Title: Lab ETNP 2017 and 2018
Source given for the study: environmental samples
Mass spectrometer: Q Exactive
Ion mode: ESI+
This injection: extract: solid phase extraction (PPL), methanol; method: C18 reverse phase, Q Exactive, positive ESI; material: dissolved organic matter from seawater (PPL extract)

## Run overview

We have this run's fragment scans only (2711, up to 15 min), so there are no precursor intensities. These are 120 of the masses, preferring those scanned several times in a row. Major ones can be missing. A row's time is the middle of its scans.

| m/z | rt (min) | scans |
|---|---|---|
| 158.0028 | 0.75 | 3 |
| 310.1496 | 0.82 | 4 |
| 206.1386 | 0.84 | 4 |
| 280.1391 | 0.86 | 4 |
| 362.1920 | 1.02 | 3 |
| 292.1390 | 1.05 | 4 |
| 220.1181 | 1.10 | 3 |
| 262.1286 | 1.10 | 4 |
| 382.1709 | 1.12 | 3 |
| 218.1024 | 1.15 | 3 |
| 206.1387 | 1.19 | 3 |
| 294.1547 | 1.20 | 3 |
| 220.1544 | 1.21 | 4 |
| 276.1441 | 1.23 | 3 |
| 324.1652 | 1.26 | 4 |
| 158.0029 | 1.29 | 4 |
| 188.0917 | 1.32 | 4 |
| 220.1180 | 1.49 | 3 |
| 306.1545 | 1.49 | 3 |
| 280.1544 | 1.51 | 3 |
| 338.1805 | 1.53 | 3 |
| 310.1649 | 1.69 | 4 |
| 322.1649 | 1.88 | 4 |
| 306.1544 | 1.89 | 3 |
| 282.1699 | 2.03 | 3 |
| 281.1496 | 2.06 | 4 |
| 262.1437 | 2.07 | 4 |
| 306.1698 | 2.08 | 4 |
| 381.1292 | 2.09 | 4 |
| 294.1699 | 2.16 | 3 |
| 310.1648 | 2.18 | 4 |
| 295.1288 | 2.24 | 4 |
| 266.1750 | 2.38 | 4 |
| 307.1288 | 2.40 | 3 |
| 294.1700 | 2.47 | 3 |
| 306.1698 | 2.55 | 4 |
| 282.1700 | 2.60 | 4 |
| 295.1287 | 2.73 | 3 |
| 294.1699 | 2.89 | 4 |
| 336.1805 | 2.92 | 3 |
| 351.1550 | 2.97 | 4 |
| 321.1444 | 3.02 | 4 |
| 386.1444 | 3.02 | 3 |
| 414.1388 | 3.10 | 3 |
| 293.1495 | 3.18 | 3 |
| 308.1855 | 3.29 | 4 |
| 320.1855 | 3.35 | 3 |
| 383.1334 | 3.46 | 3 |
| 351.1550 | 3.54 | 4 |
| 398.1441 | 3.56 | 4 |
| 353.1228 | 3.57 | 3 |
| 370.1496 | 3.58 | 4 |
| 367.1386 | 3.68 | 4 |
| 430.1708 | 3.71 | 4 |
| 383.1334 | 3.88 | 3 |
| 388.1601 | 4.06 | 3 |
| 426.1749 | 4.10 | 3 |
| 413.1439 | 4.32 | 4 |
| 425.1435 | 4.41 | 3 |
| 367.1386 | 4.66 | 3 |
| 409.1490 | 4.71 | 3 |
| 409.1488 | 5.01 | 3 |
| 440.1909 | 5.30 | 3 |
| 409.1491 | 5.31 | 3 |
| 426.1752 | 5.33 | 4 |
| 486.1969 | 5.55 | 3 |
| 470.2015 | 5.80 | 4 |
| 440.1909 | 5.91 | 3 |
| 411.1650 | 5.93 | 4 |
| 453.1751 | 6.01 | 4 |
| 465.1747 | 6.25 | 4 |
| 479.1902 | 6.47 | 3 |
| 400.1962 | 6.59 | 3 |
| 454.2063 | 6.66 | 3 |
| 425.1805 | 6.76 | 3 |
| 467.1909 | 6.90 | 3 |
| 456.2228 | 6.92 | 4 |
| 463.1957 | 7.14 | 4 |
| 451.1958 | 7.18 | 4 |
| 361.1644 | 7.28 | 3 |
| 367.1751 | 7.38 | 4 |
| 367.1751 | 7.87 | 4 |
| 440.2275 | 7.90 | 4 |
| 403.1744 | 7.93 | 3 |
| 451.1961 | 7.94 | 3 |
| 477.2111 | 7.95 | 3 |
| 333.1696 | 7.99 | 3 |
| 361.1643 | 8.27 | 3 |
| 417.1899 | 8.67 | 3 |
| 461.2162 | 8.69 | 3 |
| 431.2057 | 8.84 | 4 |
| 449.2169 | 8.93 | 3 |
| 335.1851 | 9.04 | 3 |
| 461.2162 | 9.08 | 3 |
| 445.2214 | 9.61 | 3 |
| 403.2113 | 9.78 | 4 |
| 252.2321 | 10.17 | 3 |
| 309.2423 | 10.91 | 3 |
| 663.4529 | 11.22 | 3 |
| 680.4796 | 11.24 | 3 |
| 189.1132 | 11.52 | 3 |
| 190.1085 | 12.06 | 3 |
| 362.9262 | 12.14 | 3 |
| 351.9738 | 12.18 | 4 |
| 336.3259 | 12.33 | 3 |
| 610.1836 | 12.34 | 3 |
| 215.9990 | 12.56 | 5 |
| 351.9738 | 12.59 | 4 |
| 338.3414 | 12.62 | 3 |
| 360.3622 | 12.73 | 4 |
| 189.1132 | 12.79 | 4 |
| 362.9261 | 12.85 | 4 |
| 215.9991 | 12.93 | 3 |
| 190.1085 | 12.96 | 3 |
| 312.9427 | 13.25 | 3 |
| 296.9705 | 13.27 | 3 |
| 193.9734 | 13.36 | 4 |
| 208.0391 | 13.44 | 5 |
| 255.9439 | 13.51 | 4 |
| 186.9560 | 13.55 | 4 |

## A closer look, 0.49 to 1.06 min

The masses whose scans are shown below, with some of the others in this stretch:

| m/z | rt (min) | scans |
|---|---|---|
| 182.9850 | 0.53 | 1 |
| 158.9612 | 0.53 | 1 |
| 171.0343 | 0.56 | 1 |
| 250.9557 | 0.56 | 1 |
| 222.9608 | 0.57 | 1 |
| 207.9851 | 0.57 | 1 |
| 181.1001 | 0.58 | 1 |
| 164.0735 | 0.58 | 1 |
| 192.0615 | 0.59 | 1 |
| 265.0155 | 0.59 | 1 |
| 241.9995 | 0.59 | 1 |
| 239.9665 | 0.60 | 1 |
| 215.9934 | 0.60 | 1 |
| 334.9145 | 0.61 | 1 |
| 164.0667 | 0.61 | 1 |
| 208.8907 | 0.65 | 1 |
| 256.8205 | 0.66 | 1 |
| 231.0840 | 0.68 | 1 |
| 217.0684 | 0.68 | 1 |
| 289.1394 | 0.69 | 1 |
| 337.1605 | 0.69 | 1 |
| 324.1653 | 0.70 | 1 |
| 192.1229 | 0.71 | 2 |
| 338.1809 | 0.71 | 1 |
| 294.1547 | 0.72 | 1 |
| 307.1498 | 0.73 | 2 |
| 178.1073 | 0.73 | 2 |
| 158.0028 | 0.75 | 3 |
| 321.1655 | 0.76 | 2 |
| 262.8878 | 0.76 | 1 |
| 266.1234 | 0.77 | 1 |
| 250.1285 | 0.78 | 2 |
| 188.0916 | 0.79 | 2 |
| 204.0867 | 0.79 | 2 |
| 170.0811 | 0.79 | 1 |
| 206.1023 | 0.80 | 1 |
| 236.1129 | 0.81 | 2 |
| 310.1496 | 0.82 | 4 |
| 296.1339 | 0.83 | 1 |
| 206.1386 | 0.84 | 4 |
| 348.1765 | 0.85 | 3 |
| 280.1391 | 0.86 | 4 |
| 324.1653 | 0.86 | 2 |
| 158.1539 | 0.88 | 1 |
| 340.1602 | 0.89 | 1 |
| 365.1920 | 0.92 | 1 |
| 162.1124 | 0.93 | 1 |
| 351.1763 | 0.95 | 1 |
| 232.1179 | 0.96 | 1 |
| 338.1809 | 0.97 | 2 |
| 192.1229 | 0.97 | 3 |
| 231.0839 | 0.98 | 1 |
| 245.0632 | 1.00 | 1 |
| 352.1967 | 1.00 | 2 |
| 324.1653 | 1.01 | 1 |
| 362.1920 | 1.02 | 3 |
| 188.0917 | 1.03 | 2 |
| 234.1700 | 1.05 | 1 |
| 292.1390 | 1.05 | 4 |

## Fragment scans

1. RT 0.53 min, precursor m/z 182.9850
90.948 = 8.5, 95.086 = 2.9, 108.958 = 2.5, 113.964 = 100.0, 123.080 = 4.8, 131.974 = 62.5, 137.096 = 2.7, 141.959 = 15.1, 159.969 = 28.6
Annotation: Reads as inorganic or metal-containing ion. This scan alone may not settle the call.

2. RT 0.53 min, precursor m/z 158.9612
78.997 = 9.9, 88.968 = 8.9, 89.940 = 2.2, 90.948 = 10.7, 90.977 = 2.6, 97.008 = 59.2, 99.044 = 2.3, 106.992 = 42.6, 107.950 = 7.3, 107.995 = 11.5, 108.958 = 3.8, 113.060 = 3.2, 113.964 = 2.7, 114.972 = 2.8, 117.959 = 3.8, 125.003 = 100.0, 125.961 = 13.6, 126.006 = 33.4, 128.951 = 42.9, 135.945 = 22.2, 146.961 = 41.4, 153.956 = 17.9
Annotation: Probably not a sample metabolite as such: iron adduct ion, FeC3H5NO3+. This scan alone may not settle the call.

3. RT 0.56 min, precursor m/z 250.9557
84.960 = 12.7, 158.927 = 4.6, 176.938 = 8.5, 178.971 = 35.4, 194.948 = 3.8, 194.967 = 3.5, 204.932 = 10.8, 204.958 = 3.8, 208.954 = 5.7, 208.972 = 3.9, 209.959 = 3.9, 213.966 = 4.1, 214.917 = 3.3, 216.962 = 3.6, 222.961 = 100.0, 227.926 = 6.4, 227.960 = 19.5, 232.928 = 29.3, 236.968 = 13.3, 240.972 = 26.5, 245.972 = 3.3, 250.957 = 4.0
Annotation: Reads as inorganic or metal-containing ion.

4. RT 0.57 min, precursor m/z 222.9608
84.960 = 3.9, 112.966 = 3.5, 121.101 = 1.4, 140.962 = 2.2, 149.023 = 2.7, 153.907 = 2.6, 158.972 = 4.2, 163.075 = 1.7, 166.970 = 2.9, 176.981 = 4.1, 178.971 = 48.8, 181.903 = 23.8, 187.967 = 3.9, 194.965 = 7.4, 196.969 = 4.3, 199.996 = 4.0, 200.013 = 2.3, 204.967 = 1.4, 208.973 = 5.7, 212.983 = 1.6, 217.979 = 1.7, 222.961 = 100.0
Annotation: Reads as inorganic or metal-containing ion.

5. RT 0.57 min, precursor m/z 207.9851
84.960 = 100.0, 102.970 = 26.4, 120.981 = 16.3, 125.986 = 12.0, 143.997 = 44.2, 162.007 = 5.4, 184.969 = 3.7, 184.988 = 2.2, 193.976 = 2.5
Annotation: Reads as inorganic or metal-containing ion.

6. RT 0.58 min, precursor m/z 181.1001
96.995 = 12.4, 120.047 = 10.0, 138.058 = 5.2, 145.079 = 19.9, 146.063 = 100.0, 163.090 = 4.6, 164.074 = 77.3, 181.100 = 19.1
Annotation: Likely formula C6H16N2O2S ([M+H]+, ion C6H17N2O2S+).
Peak formulas, by exact mass:
120.047 C4H10NOS+
138.058 C4H12NO2S+
145.079 C6H13N2S+
146.063 C6H12NOS+
163.090 C6H15N2OS+
164.074 C6H14NO2S+
181.100 C6H17N2O2S+ (precursor)

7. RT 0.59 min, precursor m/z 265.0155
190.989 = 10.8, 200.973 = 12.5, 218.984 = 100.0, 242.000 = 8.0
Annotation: Reads as metal adduct ion.

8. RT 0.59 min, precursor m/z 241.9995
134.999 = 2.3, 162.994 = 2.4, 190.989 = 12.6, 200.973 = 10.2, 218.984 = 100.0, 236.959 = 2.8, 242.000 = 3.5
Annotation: Reads as inorganic or metal-containing ion.

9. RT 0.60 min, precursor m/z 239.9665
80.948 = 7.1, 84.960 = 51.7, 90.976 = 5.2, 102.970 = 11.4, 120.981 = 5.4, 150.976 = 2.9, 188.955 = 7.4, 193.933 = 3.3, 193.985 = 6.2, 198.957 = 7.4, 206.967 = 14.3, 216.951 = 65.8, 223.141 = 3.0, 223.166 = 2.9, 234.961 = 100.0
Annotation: Reads as inorganic or metal-containing ion.

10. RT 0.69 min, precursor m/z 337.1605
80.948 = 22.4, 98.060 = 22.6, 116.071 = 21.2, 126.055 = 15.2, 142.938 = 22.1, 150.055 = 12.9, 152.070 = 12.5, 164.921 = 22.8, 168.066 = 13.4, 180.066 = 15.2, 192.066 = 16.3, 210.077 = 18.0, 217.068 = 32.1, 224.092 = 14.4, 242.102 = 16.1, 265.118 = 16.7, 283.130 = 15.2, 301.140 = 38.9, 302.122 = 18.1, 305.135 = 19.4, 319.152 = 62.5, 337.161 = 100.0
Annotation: Tentative composition C13H25N2O8+.
Ranked candidates for C13H24N2O8 [M+H]+:
N(alpha)-formyl-N(epsilon)-fructosyllysine, O=CNC(CCCCNCC(=O)C(O)C(O)C(O)CO)C(=O)O, p=0.10
CC(=O)NC1C(O)CC(O)(CNCC=O)OC1C(O)C(O)CO, p=0.04
CC(=O)NC1C(O)CC(O)(C(=O)N(C)C)OC1C(O)C(O)CO, p=0.03
something else, p=0.83
Peak formulas, by exact mass:
98.060 C5H8NO+
116.071 C5H10NO2+
126.055 C6H8NO2+
150.055 C8H8NO2+
152.070 C8H10NO2+
168.066 C8H10NO3+
180.066 C9H10NO3+
192.066 C10H10NO3+
210.077 C10H12NO4+
224.092 C11H14NO4+
242.102 C11H16NO5+
265.118 C13H17N2O4+
283.130 C13H19N2O5+
301.140 C13H21N2O6+
305.135 C12H21N2O7+
337.161 C13H25N2O8+ (precursor)

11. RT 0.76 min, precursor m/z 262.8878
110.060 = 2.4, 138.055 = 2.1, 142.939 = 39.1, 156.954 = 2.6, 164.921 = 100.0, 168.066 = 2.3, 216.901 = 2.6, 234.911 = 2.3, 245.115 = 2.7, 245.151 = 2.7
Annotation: Reads as inorganic or metal-containing ion.

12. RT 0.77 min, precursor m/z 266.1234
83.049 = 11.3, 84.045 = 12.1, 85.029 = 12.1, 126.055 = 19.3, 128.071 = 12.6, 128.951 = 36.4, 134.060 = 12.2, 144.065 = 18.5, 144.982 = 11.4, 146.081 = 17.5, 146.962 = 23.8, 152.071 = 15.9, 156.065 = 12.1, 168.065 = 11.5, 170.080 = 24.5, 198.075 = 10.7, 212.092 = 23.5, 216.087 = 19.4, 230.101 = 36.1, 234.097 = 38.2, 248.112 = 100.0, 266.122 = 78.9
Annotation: Likely formula C10H19NO7 ([M+H]+, ion C10H20NO7+).
Peak formulas, by exact mass:
83.049 C5H7O+
84.045 C4H6NO+
85.029 C4H5O2+
126.055 C6H8NO2+
128.071 C6H10NO2+
134.060 C8H8NO+
144.065 C6H10NO3+
146.081 C6H12NO3+
152.071 C8H10NO2+
156.065 C7H10NO3+
168.065 C8H10NO3+
170.080 C8H12NO3+
198.075 C9H12NO4+
212.092 C10H14NO4+
216.087 C9H14NO5+
234.097 C9H16NO6+
248.112 C10H18NO6+
266.122 C10H20NO7+ (precursor)

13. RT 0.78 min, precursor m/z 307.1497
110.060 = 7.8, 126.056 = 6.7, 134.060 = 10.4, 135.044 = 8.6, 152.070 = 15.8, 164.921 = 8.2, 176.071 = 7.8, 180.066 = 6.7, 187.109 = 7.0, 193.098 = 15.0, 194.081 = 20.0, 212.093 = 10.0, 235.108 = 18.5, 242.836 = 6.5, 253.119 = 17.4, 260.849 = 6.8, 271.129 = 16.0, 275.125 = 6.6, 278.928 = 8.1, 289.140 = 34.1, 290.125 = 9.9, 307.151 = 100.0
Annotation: Likely formula C12H22N2O7 ([M+H]+, ion C12H23N2O7+).
Peak formulas, by exact mass:
110.060 C6H8NO+
126.056 C6H8NO2+
134.060 C8H8NO+
135.044 C8H7O2+
152.070 C8H10NO2+
176.071 C10H10NO2+
180.066 C9H10NO3+
193.098 C10H13N2O2+
194.081 C10H12NO3+
212.093 C10H14NO4+
235.108 C12H15N2O3+
271.129 C12H19N2O5+
289.140 C12H21N2O6+
307.151 C12H23N2O7+ (precursor)

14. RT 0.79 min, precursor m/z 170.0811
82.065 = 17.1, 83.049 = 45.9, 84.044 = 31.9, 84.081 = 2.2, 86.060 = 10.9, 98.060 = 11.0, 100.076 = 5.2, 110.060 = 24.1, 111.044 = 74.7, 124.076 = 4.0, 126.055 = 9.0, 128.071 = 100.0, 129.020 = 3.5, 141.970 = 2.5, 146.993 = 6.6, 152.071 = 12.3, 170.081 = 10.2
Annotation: Composition C8H12NO3+; not identified further.
Peak formulas, by exact mass:
82.065 C5H8N+
83.049 C5H7O+
84.044 C4H6NO+
86.060 C4H8NO+
98.060 C5H8NO+
100.076 C5H10NO+
110.060 C6H8NO+
111.044 C6H7O2+
126.055 C6H8NO2+
128.071 C6H10NO2+
152.071 C8H10NO2+
170.081 C8H12NO3+ (precursor)

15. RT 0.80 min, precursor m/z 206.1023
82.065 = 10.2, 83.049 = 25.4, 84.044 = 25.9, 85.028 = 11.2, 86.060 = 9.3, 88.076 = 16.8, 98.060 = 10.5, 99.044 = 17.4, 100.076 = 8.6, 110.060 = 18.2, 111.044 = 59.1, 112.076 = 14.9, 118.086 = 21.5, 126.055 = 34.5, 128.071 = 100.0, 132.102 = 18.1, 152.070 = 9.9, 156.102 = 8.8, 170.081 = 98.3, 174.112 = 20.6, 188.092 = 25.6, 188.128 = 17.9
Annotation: Likely formula C8H15NO5 ([M+H]+, ion C8H16NO5+).
Peak formulas, by exact mass:
82.065 C5H8N+
83.049 C5H7O+
84.044 C4H6NO+
85.028 C4H5O2+
86.060 C4H8NO+
88.076 C4H10NO+
98.060 C5H8NO+
99.044 C5H7O2+
100.076 C5H10NO+
110.060 C6H8NO+
111.044 C6H7O2+
112.076 C6H10NO+
118.086 C5H12NO2+
126.055 C6H8NO2+
128.071 C6H10NO2+
132.102 C6H14NO2+
152.070 C8H10NO2+
170.081 C8H12NO3+
188.092 C8H14NO4+

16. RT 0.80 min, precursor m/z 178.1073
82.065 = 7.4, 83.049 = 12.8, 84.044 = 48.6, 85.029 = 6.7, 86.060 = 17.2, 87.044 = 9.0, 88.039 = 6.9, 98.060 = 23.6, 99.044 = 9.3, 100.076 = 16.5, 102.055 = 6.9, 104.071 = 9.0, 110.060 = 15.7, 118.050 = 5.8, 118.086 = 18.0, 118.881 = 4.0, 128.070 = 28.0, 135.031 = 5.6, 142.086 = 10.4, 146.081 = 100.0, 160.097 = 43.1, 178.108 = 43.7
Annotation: Likely formula C7H15NO4 ([M+H]+, ion C7H16NO4+). Class: Organooxygen compounds.
Peak formulas, by exact mass:
82.065 C5H8N+
83.049 C5H7O+
84.044 C4H6NO+
85.029 C4H5O2+
86.060 C4H8NO+
87.044 C4H7O2+
88.039 C3H6NO2+
98.060 C5H8NO+
99.044 C5H7O2+
100.076 C5H10NO+
102.055 C4H8NO2+
104.071 C4H10NO2+
110.060 C6H8NO+
118.050 C4H8NO3+
118.086 C5H12NO2+
128.070 C6H10NO2+
142.086 C7H12NO2+
146.081 C6H12NO3+
160.097 C7H14NO3+
178.108 C7H16NO4+ (precursor)

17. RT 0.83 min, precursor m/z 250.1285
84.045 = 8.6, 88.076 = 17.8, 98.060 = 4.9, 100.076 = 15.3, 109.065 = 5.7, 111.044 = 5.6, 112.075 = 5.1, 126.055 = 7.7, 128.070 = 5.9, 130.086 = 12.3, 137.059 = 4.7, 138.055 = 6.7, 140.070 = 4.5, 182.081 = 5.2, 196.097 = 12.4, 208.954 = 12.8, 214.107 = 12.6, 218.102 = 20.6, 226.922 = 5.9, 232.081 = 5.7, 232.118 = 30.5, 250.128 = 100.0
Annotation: Likely formula C10H19NO6 ([M+H]+, ion C10H20NO6+).
Peak formulas, by exact mass:
84.045 C4H6NO+
88.076 C4H10NO+
98.060 C5H8NO+
100.076 C5H10NO+
109.065 C7H9O+
111.044 C6H7O2+
112.075 C6H10NO+
126.055 C6H8NO2+
128.070 C6H10NO2+
130.086 C6H12NO2+
137.059 C8H9O2+
138.055 C7H8NO2+
140.070 C7H10NO2+
182.081 C9H12NO3+
196.097 C10H14NO3+
214.107 C10H16NO4+
218.102 C9H16NO5+
232.118 C10H18NO5+
250.128 C10H20NO6+ (precursor)

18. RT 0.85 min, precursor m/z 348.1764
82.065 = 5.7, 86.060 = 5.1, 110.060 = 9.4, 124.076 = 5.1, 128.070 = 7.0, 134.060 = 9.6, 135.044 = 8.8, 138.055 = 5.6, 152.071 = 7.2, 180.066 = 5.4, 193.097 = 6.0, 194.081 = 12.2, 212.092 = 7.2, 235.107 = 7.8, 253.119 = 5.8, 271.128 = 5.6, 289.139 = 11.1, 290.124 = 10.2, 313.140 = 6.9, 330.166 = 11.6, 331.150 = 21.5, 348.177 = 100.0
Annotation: Tentative composition C14H26N3O7+.
Peak formulas, by exact mass:
82.065 C5H8N+
86.060 C4H8NO+
110.060 C6H8NO+
124.076 C7H10NO+
128.070 C6H10NO2+
134.060 C8H8NO+
135.044 C8H7O2+
138.055 C7H8NO2+
152.071 C8H10NO2+
180.066 C9H10NO3+
212.092 C10H14NO4+
235.107 C12H15N2O3+
253.119 C12H17N2O4+
271.128 C12H19N2O5+
289.139 C12H21N2O6+
290.124 C12H20NO7+
313.140 C14H21N2O6+
330.166 C14H24N3O6+
331.150 C14H23N2O7+
348.177 C14H26N3O7+ (precursor)

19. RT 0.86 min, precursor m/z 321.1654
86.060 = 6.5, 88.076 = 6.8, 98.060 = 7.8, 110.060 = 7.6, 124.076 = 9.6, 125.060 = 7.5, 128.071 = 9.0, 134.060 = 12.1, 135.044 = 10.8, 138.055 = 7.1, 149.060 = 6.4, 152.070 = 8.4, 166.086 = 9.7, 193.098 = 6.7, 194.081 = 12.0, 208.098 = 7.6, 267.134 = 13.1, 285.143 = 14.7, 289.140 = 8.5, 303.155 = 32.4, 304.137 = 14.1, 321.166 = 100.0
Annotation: Likely formula C13H24N2O7 ([M+H]+, ion C13H25N2O7+).
Peak formulas, by exact mass:
86.060 C4H8NO+
88.076 C4H10NO+
98.060 C5H8NO+
110.060 C6H8NO+
124.076 C7H10NO+
125.060 C7H9O2+
128.071 C6H10NO2+
134.060 C8H8NO+
135.044 C8H7O2+
138.055 C7H8NO2+
149.060 C9H9O2+
152.070 C8H10NO2+
166.086 C9H12NO2+
194.081 C10H12NO3+
208.098 C11H14NO3+
267.134 C13H19N2O4+
289.140 C12H21N2O6+
303.155 C13H23N2O6+
321.166 C13H25N2O7+ (precursor)

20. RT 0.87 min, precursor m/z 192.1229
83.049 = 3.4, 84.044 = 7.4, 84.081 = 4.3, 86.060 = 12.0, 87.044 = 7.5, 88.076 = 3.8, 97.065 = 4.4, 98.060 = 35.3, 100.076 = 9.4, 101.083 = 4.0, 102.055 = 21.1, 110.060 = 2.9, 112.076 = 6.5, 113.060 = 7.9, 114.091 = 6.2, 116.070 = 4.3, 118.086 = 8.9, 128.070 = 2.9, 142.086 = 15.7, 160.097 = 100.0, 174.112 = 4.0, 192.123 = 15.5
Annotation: Composition C8H18NO4+; not identified further. Class: Organooxygen compounds.
Peak formulas, by exact mass:
84.044 C4H6NO+
84.081 C5H10N+
86.060 C4H8NO+
87.044 C4H7O2+
97.065 C6H9O+
98.060 C5H8NO+
100.076 C5H10NO+
102.055 C4H8NO2+
112.076 C6H10NO+
113.060 C6H9O2+
114.091 C6H12NO+
116.070 C5H10NO2+
118.086 C5H12NO2+
142.086 C7H12NO2+
160.097 C7H14NO3+
174.112 C8H16NO3+
192.123 C8H18NO4+ (precursor)

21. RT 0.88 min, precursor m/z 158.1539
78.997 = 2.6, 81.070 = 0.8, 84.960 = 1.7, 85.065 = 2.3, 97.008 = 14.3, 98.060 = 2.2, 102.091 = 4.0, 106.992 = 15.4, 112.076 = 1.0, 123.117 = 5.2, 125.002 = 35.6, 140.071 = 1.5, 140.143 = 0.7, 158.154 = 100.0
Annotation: Tentative composition C9H20NO+. This scan alone may not settle the call.

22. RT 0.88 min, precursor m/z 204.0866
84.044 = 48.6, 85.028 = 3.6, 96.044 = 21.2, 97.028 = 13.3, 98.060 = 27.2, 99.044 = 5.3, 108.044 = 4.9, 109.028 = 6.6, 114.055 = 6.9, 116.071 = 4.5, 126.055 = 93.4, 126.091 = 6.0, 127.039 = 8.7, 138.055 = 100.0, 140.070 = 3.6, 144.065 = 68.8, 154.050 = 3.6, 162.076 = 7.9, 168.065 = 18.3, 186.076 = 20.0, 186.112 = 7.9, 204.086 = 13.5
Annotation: Composition C8H14NO5+; not identified further. Possibly formed in the source.
Peak formulas, by exact mass:
84.044 C4H6NO+
96.044 C5H6NO+
97.028 C5H5O2+
98.060 C5H8NO+
99.044 C5H7O2+
108.044 C6H6NO+
109.028 C6H5O2+
114.055 C5H8NO2+
116.071 C5H10NO2+
126.055 C6H8NO2+
126.091 C7H12NO+
127.039 C6H7O3+
138.055 C7H8NO2+
144.065 C6H10NO3+
162.076 C6H12NO4+
168.065 C8H10NO3+
186.076 C8H12NO4+
204.086 C8H14NO5+ (precursor)

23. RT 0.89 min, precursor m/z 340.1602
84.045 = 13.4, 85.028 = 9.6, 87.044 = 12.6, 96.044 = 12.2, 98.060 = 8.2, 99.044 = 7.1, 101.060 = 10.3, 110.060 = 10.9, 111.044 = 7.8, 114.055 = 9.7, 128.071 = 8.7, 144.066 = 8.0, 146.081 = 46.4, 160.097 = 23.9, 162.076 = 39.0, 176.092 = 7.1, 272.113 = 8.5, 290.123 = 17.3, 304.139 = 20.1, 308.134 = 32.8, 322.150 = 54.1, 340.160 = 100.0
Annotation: Composition C13H26NO9+; not identified further.
Peak formulas, by exact mass:
84.045 C4H6NO+
85.028 C4H5O2+
87.044 C4H7O2+
96.044 C5H6NO+
98.060 C5H8NO+
99.044 C5H7O2+
101.060 C5H9O2+
110.060 C6H8NO+
111.044 C6H7O2+
114.055 C5H8NO2+
128.071 C6H10NO2+
144.066 C6H10NO3+
146.081 C6H12NO3+
160.097 C7H14NO3+
162.076 C6H12NO4+
176.092 C7H14NO4+
272.113 C12H18NO6+
290.123 C12H20NO7+
304.139 C13H22NO7+
308.134 C12H22NO8+
322.150 C13H24NO8+
340.160 C13H26NO9+ (precursor)

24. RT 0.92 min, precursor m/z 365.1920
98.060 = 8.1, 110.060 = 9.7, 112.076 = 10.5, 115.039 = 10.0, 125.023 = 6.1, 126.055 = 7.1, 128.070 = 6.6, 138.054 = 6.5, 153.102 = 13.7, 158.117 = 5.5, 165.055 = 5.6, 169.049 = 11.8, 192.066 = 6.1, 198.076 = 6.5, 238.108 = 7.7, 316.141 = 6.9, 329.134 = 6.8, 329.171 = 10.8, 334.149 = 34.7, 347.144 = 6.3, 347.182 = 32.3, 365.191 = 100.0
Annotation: Tentative composition C15H29N2O8+.
Peak formulas, by exact mass:
98.060 C5H8NO+
110.060 C6H8NO+
112.076 C6H10NO+
115.039 C5H7O3+
125.023 C6H5O3+
126.055 C6H8NO2+
128.070 C6H10NO2+
138.054 C7H8NO2+
153.102 C8H13N2O+
158.117 C8H16NO2+
165.055 C9H9O3+
169.049 C8H9O4+
192.066 C10H10NO3+
198.076 C9H12NO4+
238.108 C12H16NO4+
329.171 C15H25N2O6+
334.149 C14H24NO8+
347.182 C15H27N2O7+
365.191 C15H29N2O8+ (precursor)

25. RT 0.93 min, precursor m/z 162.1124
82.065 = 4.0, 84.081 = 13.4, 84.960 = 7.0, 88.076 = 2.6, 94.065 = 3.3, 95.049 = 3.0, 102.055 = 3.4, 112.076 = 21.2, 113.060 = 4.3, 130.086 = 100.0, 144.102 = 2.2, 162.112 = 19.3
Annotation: Composition C7H16NO3+; not identified further.
Peak formulas, by exact mass:
84.081 C5H10N+
112.076 C6H10NO+
113.060 C6H9O2+
130.086 C6H12NO2+
162.112 C7H16NO3+ (precursor)

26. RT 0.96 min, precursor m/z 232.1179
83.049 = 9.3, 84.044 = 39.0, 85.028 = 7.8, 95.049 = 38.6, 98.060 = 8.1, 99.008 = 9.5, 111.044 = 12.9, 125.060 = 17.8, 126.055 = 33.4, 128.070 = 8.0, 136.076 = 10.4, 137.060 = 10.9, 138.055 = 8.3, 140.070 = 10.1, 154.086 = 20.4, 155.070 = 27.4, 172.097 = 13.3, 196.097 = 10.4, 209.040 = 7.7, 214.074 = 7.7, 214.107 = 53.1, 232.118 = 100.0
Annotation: Composition C10H18NO5+; not identified further.
Peak formulas, by exact mass:
83.049 C5H7O+
84.044 C4H6NO+
85.028 C4H5O2+
95.049 C6H7O+
98.060 C5H8NO+
99.008 C4H3O3+
111.044 C6H7O2+
125.060 C7H9O2+
126.055 C6H8NO2+
128.070 C6H10NO2+
136.076 C8H10NO+
137.060 C8H9O2+
138.055 C7H8NO2+
140.070 C7H10NO2+
154.086 C8H12NO2+
155.070 C8H11O3+
172.097 C8H14NO3+
196.097 C10H14NO3+
214.107 C10H16NO4+
232.118 C10H18NO5+ (precursor)

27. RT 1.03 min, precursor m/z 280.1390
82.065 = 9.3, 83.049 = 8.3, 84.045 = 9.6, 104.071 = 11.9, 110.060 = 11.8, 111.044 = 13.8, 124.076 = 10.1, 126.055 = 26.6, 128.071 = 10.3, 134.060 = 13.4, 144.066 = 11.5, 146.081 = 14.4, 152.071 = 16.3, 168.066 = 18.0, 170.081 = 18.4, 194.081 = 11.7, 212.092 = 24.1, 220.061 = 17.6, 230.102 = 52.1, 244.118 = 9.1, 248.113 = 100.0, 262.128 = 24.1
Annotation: Likely formula C11H21NO7 ([M+H]+, ion C11H22NO7+). Class: Organooxygen compounds.
Peak formulas, by exact mass:
82.065 C5H8N+
83.049 C5H7O+
84.045 C4H6NO+
104.071 C4H10NO2+
110.060 C6H8NO+
111.044 C6H7O2+
124.076 C7H10NO+
126.055 C6H8NO2+
128.071 C6H10NO2+
134.060 C8H8NO+
144.066 C6H10NO3+
146.081 C6H12NO3+
152.071 C8H10NO2+
168.066 C8H10NO3+
170.081 C8H12NO3+
194.081 C10H12NO3+
212.092 C10H14NO4+
230.102 C10H16NO5+
244.118 C11H18NO5+
248.113 C10H18NO6+
262.128 C11H20NO6+

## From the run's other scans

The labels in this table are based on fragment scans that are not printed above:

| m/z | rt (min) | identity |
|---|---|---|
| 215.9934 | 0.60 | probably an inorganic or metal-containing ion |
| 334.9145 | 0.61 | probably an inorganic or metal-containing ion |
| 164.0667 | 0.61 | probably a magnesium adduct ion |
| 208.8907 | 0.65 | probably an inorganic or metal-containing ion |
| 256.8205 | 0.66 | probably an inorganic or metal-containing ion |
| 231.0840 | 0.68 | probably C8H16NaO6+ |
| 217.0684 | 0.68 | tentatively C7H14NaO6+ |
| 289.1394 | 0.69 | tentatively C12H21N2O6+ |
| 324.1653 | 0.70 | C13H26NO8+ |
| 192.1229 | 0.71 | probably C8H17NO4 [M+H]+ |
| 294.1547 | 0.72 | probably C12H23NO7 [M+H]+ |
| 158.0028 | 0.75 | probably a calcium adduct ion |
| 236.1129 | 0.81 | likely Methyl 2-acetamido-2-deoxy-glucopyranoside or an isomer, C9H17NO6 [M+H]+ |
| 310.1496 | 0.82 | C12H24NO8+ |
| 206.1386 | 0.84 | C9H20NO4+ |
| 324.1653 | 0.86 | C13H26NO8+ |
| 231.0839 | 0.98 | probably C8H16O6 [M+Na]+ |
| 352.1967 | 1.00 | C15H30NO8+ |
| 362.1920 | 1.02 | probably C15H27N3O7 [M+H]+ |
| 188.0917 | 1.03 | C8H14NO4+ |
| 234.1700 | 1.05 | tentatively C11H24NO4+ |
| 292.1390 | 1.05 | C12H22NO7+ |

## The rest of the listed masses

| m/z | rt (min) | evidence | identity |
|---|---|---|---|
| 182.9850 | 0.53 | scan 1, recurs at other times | probably an inorganic or metal-containing ion (perhaps background, or a peak's tail) |
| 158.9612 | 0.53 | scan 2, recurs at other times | probably an iron adduct ion (perhaps background, or a peak's tail) |
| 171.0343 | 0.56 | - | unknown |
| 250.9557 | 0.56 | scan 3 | probably an inorganic or metal-containing ion |
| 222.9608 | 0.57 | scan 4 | probably an inorganic or metal-containing ion |
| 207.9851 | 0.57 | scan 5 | probably an inorganic or metal-containing ion |
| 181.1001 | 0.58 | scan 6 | probably C6H16N2O2S [M+H]+ |
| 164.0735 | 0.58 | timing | probably [M+H-NH3]+ of the molecule that gives 181.1001 (C6H16N2O2S) |
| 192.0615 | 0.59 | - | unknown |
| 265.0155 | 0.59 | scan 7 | probably a metal adduct ion |
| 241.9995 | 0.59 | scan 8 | probably an inorganic or metal-containing ion |
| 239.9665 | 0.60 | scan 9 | probably an inorganic or metal-containing ion |
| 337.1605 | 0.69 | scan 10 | tentatively C13H25N2O8+ |
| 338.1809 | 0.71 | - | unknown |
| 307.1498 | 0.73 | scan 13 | probably C12H22N2O7 [M+H]+ |
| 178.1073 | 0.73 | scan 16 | probably C7H15NO4 [M+H]+ |
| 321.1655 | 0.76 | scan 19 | probably C13H24N2O7 [M+H]+ |
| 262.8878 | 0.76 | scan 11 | probably an inorganic or metal-containing ion |
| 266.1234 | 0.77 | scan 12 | probably C10H19NO7 [M+H]+ |
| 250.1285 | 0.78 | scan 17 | probably C10H19NO6 [M+H]+ |
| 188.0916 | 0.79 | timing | probably [M+H-H2O]+ of the molecule that gives 206.1023 (C8H15NO5) |
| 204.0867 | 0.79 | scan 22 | C8H14NO5+ |
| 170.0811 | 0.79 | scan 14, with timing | probably [M+H-2H2O]+ of the molecule that gives 206.1023 (C8H15NO5) |
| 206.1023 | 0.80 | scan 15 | probably C8H15NO5 [M+H]+ |
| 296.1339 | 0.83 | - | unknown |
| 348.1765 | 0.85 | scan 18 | tentatively C14H26N3O7+ |
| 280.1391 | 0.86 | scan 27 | probably C11H21NO7 [M+H]+ |
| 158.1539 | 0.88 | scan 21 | tentatively C9H20NO+ |
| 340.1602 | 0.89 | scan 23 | C13H26NO9+ |
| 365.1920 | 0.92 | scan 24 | tentatively C15H29N2O8+ |
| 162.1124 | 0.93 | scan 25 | C7H16NO3+ |
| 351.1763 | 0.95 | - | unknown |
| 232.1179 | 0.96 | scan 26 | C10H18NO5+ |
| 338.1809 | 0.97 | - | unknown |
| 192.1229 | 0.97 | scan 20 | C8H18NO4+ |
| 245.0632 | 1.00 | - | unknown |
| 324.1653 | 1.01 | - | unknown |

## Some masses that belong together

- At 0.58 min, 2 masses probably come from one molecule, C6H16N2O2S: 181.1001 [M+H]+ and 164.0735 [M+H-NH3]+.
- At 0.80 min, 3 masses probably come from one molecule, C8H15NO5: 206.1023 [M+H]+, 188.0916 [M+H-H2O]+ and 170.0811 [M+H-2H2O]+.